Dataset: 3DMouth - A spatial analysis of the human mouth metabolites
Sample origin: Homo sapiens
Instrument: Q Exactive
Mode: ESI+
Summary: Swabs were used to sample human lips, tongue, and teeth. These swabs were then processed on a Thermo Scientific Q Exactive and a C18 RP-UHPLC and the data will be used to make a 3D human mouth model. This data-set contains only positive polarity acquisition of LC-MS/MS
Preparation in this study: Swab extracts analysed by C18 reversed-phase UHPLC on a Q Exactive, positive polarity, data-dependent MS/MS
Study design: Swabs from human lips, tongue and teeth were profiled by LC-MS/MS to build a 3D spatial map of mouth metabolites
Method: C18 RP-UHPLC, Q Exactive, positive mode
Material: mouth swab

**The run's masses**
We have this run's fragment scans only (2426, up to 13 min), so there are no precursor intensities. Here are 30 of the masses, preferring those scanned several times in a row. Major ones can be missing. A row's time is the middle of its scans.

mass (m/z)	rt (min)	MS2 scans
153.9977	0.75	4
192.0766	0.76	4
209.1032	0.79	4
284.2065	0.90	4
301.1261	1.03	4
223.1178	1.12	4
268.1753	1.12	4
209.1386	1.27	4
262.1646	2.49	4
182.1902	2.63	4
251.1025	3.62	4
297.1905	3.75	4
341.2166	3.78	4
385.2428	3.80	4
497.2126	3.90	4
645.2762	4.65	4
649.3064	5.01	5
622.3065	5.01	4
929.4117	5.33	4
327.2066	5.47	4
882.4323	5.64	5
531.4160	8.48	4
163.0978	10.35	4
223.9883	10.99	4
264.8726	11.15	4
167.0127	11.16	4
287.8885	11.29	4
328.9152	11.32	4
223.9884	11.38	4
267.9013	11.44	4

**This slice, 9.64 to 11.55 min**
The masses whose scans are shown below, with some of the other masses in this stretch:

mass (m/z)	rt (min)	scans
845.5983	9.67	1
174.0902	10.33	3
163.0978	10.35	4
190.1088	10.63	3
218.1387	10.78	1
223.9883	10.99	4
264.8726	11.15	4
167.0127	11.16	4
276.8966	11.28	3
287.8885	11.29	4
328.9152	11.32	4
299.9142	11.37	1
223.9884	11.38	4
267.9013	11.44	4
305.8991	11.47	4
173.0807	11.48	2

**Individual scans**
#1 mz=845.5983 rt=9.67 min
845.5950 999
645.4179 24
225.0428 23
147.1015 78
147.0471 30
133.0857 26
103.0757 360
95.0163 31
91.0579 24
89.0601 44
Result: Ion C44H86NaO13+, likely [M+Na]+ of C44H86O13; structure open. Another ion of the same compound would help confirm this.
Annotated peaks: 103.0757 C5H11O2+; 147.1015 C7H15O3+; 645.4179 C32H62NaO11+; 845.5950 precursor

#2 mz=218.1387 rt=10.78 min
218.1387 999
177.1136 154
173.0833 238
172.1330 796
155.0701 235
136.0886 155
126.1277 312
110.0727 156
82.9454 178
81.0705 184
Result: Ion formula C10H20NO4+; adduct and structure open. Class: Carboxylic acids and derivatives.
Annotated peaks: 81.0705 C6H9+ (loss of C4H11NO4); 126.1277 C8H16N+ (loss of C2H4O4); 136.0886 C9H12O+•; 172.1330 C9H18NO2+ (loss of CH2O2); 177.1136 C8H17O4+ (loss of C2H3N); 218.1387 precursor

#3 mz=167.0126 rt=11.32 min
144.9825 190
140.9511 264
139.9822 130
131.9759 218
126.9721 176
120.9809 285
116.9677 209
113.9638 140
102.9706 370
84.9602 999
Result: Reads as inorganic or metal-containing ion.

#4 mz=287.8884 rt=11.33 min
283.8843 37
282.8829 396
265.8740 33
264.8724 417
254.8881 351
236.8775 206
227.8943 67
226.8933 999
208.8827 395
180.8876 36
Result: Reads as inorganic or metal-containing ion.

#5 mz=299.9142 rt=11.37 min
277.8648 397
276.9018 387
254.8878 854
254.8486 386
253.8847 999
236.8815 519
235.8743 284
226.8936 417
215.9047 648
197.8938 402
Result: Reads as inorganic or metal-containing ion.

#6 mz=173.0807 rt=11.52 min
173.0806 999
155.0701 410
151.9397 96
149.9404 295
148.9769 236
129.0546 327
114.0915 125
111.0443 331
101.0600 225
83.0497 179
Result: Ion formula C8H13O4+; adduct and structure open. Possibly formed in the source.
Annotated peaks: 83.0497 C5H7O+ (loss of C3H6O3); 101.0600 C5H9O2+ (loss of C3H4O2); 111.0443 C6H7O2+ (loss of C2H6O2); 129.0546 C6H9O3+ (loss of C2H4O); 173.0806 precursor

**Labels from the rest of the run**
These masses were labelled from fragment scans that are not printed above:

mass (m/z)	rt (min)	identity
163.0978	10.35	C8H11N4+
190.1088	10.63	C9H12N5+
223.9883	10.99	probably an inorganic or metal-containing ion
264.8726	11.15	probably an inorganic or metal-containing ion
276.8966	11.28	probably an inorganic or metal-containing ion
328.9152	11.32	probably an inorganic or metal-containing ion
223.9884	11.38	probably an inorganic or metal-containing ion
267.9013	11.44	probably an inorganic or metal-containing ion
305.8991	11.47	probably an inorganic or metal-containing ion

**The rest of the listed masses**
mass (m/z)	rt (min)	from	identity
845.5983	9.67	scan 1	probably C44H86O13 [M+Na]+
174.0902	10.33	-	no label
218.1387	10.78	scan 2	C10H20NO4+
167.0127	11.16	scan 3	probably an inorganic or metal-containing ion
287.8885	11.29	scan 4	probably an inorganic or metal-containing ion
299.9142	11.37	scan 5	probably an inorganic or metal-containing ion
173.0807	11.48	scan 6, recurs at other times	C8H13O4+ (perhaps background, or a peak's tail)